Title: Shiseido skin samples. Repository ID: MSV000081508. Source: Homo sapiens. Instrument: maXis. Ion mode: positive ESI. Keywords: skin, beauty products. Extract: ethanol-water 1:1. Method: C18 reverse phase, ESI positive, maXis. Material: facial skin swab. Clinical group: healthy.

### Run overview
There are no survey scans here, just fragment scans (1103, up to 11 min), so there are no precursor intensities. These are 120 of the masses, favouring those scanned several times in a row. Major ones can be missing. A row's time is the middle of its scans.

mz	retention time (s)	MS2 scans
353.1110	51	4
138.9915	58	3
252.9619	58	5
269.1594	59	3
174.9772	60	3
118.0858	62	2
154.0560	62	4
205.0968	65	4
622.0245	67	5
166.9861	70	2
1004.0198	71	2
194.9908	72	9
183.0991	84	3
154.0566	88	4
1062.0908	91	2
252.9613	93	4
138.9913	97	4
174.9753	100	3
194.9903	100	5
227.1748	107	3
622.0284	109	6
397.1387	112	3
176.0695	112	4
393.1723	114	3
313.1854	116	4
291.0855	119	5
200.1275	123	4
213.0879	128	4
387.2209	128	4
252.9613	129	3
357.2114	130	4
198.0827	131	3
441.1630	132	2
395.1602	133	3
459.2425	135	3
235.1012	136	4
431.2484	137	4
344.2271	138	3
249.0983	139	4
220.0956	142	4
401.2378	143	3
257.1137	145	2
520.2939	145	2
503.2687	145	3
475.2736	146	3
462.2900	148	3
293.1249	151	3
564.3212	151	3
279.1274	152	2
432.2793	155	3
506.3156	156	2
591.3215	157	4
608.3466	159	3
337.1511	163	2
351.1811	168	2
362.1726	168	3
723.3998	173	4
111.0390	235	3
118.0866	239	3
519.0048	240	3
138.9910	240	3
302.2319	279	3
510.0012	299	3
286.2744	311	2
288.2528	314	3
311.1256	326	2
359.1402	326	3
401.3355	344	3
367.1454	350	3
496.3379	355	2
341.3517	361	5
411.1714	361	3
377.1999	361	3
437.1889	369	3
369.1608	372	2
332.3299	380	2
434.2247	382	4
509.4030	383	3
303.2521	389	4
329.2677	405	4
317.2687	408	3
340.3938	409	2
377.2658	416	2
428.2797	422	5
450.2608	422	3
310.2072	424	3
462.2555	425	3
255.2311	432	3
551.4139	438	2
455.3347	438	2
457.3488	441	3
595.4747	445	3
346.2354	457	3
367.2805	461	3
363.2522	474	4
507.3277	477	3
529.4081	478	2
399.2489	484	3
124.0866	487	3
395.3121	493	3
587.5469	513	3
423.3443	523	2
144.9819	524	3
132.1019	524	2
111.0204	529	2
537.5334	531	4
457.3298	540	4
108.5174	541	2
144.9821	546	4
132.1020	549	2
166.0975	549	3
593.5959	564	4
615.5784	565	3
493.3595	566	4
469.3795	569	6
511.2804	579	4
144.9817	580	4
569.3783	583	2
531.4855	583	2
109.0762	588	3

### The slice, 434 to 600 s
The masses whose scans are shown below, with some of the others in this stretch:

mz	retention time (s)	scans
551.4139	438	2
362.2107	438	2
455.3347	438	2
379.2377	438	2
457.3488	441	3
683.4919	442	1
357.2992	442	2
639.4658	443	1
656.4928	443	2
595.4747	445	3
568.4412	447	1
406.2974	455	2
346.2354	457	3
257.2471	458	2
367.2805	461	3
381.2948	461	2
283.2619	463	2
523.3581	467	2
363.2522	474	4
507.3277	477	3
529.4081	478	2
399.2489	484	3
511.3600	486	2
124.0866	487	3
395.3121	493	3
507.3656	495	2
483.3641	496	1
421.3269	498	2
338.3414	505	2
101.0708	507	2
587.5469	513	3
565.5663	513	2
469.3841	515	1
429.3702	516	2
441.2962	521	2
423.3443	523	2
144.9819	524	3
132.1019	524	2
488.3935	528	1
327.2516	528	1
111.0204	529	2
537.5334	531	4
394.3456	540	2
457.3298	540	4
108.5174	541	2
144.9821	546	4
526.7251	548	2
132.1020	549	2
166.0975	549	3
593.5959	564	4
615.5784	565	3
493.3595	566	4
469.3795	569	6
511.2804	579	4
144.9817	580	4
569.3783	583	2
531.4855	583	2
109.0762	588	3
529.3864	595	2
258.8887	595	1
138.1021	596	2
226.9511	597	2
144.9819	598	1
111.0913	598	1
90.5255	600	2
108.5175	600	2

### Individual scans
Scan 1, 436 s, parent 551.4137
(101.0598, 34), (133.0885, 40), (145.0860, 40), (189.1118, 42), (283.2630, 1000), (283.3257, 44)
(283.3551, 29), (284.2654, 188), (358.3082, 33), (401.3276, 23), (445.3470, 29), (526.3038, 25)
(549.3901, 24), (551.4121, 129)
Likely formula C29H58O9 ([M+H]+, ion C29H59O9+). Confidence 0.93. Likely class: Glycerolipids.
Assigned peaks: 551.4121: C29H59O9+ precursor; 283.2630: C18H35O2+; 189.1118: C9H17O4+; 145.0860: C7H13O3+
Chance of each structure for C29H58O9 [M+H]+: CCCCCCCCCCCCCCCC(=O)OCCOCC(COCCOCCOCCO)OCCO (in silico): 5%; CCCCCCCCCCCCCCCC(=O)OCCOCCOCC(O)COCCOCCOCCO (in silico): 5%; CCCCCCCCCCCCCCCC(=O)OCCOC(COCCO)COCCOCCOCCO (in silico): 4%; none of these: 86%

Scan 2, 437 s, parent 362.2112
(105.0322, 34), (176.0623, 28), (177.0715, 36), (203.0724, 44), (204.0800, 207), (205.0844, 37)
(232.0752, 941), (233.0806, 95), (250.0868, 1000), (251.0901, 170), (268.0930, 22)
[M+H]+ of Octocrylene (C24H27NO2); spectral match. CCCCC(CC)COC(=O)C(C#N)=C(c1ccccc1)c1ccccc1. Compound class: Benzenoids > Benzene and substituted derivatives.
Assigned peaks: 250.0868: C16H12NO2+ (*OC(=O)C(C#N)=C(c1ccccc1)c1ccccc1); 232.0752: C16H10NO+ (*C(=O)C(C#N)=C(c1ccccc1)c1ccccc1); 204.0800: C15H10N+ (*C(C#N)=C(c1ccccc1)c1ccccc1); 177.0715: C14H9+

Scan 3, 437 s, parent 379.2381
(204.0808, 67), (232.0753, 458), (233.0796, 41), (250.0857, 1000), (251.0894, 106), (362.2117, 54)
Comes out with scan 2, and the two masses fit one molecule, C24H27NO2, as [M+H]+ there and [M+NH4]+ here. [M+NH4]+ of C24H27NO2: Octocrylene, CCCCC(CC)COC(=O)C(C#N)=C(c1ccccc1)c1ccccc1. Confidence 0.93. Likely class: Benzene and substituted derivatives.
Assigned peaks: 362.2117: C24H28NO2+ (loss of NH3); 250.0857: C16H12NO2+ (*OC(=O)C(C#N)=C(c1ccccc1)c1ccccc1); 204.0808: C15H10N+ (*C(C#N)=C(c1ccccc1)c1ccccc1)
Chance of each structure for C24H27NO2 [M+NH4]+: Octocrylene, CCCCC(CC)COC(=O)C(C#N)=C(c1ccccc1)c1ccccc1: 93%; none of these: 7%

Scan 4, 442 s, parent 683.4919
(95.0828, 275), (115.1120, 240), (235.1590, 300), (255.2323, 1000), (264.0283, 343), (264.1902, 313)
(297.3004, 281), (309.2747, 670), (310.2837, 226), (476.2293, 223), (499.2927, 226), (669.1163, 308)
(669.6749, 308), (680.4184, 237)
Tentative composition C35H71O12+. This ion alone may not settle the call. Some main peaks are unassigned, so the spectrum may be mixed.

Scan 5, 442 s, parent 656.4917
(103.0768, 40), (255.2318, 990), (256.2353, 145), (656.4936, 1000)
Likely formula C33H66O11 ([M+NH4]+, ion C33H70NO11+). Confidence 0.98.
Assigned peaks: 656.4936: C33H70NO11+ precursor; 255.2318: C16H31O2+
Chance of each structure for C33H66O11 [M+NH4]+: CCCCCCCCCCCCCC(=O)OCCOCCOCCOCCOCCOCCOCCOCCOCCOC (in silico): 21%; none of these: 79%

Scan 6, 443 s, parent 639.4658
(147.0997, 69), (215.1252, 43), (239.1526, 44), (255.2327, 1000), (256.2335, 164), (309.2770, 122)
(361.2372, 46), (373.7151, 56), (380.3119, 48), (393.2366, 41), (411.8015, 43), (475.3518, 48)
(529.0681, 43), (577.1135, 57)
Elutes with scan 5, and together they fit one molecule, C33H66O11, as [M+NH4]+ there and [M+H]+ here. So this ion is probably C33H67O11+.
Assigned peaks: 309.2770: C20H37O2+; 255.2327: C16H31O2+

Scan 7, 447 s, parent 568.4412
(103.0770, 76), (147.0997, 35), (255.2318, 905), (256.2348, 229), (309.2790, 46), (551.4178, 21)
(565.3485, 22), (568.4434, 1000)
Likely formula C29H58O9 ([M+NH4]+, ion C29H62NO9+). Confidence 0.97.
Assigned peaks: 568.4434: C29H62NO9+ precursor; 309.2790: C20H37O2+; 255.2318: C16H31O2+; 103.0770: C5H11O2+
Chance of each structure for C29H58O9 [M+NH4]+: CCCCCCCCCCCCCC(=O)OCCOCCOCCOCCOCCOCCOCCOC (in silico): 21%; none of these: 79%

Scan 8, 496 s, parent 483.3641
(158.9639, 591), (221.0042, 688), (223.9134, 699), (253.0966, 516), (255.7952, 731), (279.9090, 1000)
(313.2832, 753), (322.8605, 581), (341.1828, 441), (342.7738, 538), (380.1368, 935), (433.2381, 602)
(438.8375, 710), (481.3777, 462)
Tentative composition C26H52NaO6+. This ion alone may not settle the call.

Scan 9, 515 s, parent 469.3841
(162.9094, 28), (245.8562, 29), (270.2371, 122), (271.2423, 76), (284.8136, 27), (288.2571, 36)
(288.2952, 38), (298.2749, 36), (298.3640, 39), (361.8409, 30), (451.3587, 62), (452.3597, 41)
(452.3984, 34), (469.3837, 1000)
Tentative composition C26H54NaO5+. This ion alone may not settle the call.

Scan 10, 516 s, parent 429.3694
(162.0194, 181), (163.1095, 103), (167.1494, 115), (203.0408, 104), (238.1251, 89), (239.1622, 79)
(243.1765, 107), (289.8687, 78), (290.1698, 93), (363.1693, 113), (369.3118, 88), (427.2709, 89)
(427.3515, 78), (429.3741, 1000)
Tentative composition C29H49O2+. This scan alone may not settle the call.

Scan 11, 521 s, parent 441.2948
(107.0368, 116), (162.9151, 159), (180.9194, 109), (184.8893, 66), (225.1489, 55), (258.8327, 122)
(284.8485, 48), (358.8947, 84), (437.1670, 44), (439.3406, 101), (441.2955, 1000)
Tentative composition C26H42NaO4+. This ion alone may not settle the call.

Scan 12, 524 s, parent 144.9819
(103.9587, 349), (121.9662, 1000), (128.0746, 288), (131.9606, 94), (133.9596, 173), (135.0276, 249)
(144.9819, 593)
Tentative composition C5H2N2NaS+. This scan alone may not settle the call. Some main peaks are unassigned, so the spectrum may be mixed.

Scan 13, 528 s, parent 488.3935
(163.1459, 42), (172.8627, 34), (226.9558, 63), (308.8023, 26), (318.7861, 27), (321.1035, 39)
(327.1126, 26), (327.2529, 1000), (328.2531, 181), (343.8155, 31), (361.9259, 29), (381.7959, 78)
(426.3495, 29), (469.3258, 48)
Tentative composition C27H54NO6+.
Assigned peaks: 327.2529: C19H35O4+

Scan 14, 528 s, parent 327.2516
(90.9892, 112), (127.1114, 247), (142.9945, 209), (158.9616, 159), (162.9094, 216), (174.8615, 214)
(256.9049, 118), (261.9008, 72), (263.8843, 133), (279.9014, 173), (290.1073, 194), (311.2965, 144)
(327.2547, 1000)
Tentative composition C19H35O4+. This scan alone may not settle the call. Some main peaks are unassigned, so the spectrum may be mixed.

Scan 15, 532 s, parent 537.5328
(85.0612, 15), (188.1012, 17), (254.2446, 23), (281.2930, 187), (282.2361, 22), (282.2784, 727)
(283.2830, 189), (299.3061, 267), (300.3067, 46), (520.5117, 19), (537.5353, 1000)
[M+H]+ of C34H68N2O2; a weak lead is N-[2-(hexadecanoylamino)ethyl]hexadecanamide, CCCCCCCCCCCCCCCC(=O)NCCNC(=O)CCCCCCCCCCCCCCC or something close to it. Confidence 0.67. Likely class: Fatty Acyls.
Assigned peaks: 537.5353: C34H69N2O2+ precursor; 299.3061: C18H39N2O+; 282.2784: C18H36NO+; 281.2930: C18H37N2+

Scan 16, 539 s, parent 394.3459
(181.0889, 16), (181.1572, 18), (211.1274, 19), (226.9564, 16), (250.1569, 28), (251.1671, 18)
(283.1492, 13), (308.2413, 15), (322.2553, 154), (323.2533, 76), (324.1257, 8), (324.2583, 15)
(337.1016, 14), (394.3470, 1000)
[M+H]+ of C28H43N; best candidate, uncertain: DODPA, CC(C)(C)CC(C)(C)c1ccc(Nc2ccc(C(C)(C)CC(C)(C)C)cc2)cc1.

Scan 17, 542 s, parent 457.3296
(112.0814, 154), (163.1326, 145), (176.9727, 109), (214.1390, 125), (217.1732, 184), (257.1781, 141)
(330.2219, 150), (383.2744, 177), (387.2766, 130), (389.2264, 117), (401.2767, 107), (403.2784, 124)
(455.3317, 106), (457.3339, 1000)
Small ions: 163.1326 C8H19O3+.

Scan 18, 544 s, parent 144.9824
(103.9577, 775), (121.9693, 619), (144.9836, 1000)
Tentative composition C5H2N2NaS+. This scan alone may not settle the call. Some main peaks are unassigned, so the spectrum may be mixed.

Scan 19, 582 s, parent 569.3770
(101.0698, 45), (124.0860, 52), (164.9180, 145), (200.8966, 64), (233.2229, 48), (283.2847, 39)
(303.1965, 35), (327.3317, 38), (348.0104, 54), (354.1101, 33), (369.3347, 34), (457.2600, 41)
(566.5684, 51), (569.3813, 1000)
Tentative composition C33H54NaO6+. This ion alone may not settle the call.

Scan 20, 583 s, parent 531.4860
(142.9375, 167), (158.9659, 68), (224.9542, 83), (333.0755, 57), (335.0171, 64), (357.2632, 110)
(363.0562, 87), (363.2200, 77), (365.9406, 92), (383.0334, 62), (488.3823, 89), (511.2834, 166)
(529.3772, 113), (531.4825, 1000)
Composition C32H64N2NaO2+; not identified further. This ion alone may not settle the call.

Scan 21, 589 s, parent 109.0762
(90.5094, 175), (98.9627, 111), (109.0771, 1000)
Tentative composition C6H9N2+. May be an in-source fragment.

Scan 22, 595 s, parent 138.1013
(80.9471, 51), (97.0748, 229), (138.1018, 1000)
Composition C7H12N3+; not identified further. This scan alone may not settle the call. Confidence 0.95.
Assigned peaks: 138.1018: C7H12N3+ precursor; 97.0748: C5H9N2+ (loss of C2H3N)

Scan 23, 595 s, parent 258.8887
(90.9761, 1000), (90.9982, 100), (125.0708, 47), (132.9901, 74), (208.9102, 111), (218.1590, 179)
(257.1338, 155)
Probably not a sample metabolite as such: salt cluster ion, CH5O4Cl2Na3K+. This scan alone may not settle the call. Confidence 0.94.

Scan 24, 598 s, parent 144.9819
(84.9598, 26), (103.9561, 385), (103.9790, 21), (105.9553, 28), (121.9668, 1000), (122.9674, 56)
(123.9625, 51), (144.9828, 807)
Reads as inorganic or metal-containing ion. Confidence 0.80.

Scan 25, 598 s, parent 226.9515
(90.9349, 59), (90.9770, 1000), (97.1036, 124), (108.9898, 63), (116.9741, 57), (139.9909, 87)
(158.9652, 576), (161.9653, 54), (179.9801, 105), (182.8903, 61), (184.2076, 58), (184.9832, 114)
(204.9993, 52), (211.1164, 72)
Reads as salt cluster ion. This scan alone may not settle the call. Confidence 0.95.

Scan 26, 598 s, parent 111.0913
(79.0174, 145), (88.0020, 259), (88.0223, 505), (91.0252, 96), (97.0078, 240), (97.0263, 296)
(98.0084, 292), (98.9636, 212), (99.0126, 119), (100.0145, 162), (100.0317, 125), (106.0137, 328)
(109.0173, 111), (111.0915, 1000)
Tentative composition C6H11N2+. Some main peaks are unassigned, so the spectrum may be mixed.

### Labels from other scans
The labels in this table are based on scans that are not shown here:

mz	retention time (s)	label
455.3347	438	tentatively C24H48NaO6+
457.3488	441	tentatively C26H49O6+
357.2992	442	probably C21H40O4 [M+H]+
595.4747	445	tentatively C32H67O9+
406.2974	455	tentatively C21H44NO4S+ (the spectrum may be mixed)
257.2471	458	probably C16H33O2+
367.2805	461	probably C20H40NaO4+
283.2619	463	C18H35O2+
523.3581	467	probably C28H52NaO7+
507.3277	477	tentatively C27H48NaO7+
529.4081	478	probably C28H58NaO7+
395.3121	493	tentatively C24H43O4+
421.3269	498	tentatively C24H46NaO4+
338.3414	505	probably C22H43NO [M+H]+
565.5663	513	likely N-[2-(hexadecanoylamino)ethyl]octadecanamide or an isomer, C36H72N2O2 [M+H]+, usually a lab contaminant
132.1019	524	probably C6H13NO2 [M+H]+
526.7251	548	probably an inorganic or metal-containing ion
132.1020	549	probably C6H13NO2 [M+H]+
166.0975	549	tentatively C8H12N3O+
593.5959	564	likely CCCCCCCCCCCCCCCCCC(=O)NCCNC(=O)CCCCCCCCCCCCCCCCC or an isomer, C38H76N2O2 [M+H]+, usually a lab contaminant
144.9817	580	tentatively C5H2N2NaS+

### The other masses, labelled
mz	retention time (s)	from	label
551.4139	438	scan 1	probably C29H58O9 [M+H]+
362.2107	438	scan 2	putatively Octocrylene, C24H27NO2 [M+H]+, usually a lab contaminant
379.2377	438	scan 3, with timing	probably [M+NH4]+ of the molecule that gives 362.2107 (putatively Octocrylene), usually a lab contaminant
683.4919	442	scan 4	tentatively C35H71O12+ (the spectrum may be mixed)
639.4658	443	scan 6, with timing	probably [M+H]+ of the molecule that gives 656.4928 (C33H66O11)
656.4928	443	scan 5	probably C33H66O11 [M+NH4]+
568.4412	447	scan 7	probably C29H58O9 [M+NH4]+
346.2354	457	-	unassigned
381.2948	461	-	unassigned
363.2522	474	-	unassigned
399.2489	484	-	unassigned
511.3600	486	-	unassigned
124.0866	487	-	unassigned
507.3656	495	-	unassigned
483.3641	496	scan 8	tentatively C26H52NaO6+
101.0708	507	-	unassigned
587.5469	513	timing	probably [M+Na]+ of the molecule that gives 565.5663 (likely N-[2-(hexadecanoylamino)ethyl]octadecanamide or an isomer), usually a lab contaminant
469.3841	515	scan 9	tentatively C26H54NaO5+
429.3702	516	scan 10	tentatively C29H49O2+
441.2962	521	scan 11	tentatively C26H42NaO4+
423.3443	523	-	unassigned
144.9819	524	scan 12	tentatively C5H2N2NaS+ (the spectrum may be mixed)
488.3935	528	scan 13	tentatively C27H54NO6+
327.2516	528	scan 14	tentatively C19H35O4+ (the spectrum may be mixed)
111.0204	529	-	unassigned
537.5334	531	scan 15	tentatively N-[2-(hexadecanoylamino)ethyl]hexadecanamide or an isomer, C34H68N2O2 [M+H]+, usually a lab contaminant
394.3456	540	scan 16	tentatively DODPA, C28H43N [M+H]+, usually a lab contaminant
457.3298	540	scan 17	unassigned
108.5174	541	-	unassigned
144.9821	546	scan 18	tentatively C5H2N2NaS+ (the spectrum may be mixed)
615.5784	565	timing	probably [M+Na]+ of the molecule that gives 593.5959 (C38H76N2O2), usually a lab contaminant
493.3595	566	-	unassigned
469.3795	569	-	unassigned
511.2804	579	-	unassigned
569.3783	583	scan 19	tentatively C33H54NaO6+
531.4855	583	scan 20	probably C32H64N2NaO2+
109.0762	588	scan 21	tentatively C6H9N2+
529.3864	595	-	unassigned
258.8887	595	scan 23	probably a salt cluster ion
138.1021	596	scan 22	probably C7H12N3+
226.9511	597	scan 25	probably a salt cluster ion
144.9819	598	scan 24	probably an inorganic or metal-containing ion
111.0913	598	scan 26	tentatively C6H11N2+ (the spectrum may be mixed)
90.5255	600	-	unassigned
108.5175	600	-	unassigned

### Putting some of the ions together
- At 438 s, 2 masses probably come from one molecule, putatively Octocrylene (C24H27NO2), usually a lab contaminant: 362.2107 [M+H]+ and 379.2377 [M+NH4]+.
- At 443 s, 2 masses probably come from one molecule, C33H66O11: 656.4928 [M+NH4]+ and 639.4658 [M+H]+.
- At 513 s, 2 masses probably come from one molecule, likely N-[2-(hexadecanoylamino)ethyl]octadecanamide or an isomer (C36H72N2O2), usually a lab contaminant: 565.5663 [M+H]+ and 587.5469 [M+Na]+.
- At 564 s, 2 masses probably come from one molecule, likely CCCCCCCCCCCCCCCCCC(=O)NCCNC(=O)CCCCCCCCCCCCCCCCC or an isomer (C38H76N2O2), usually a lab contaminant: 593.5959 [M+H]+ and 615.5784 [M+Na]+.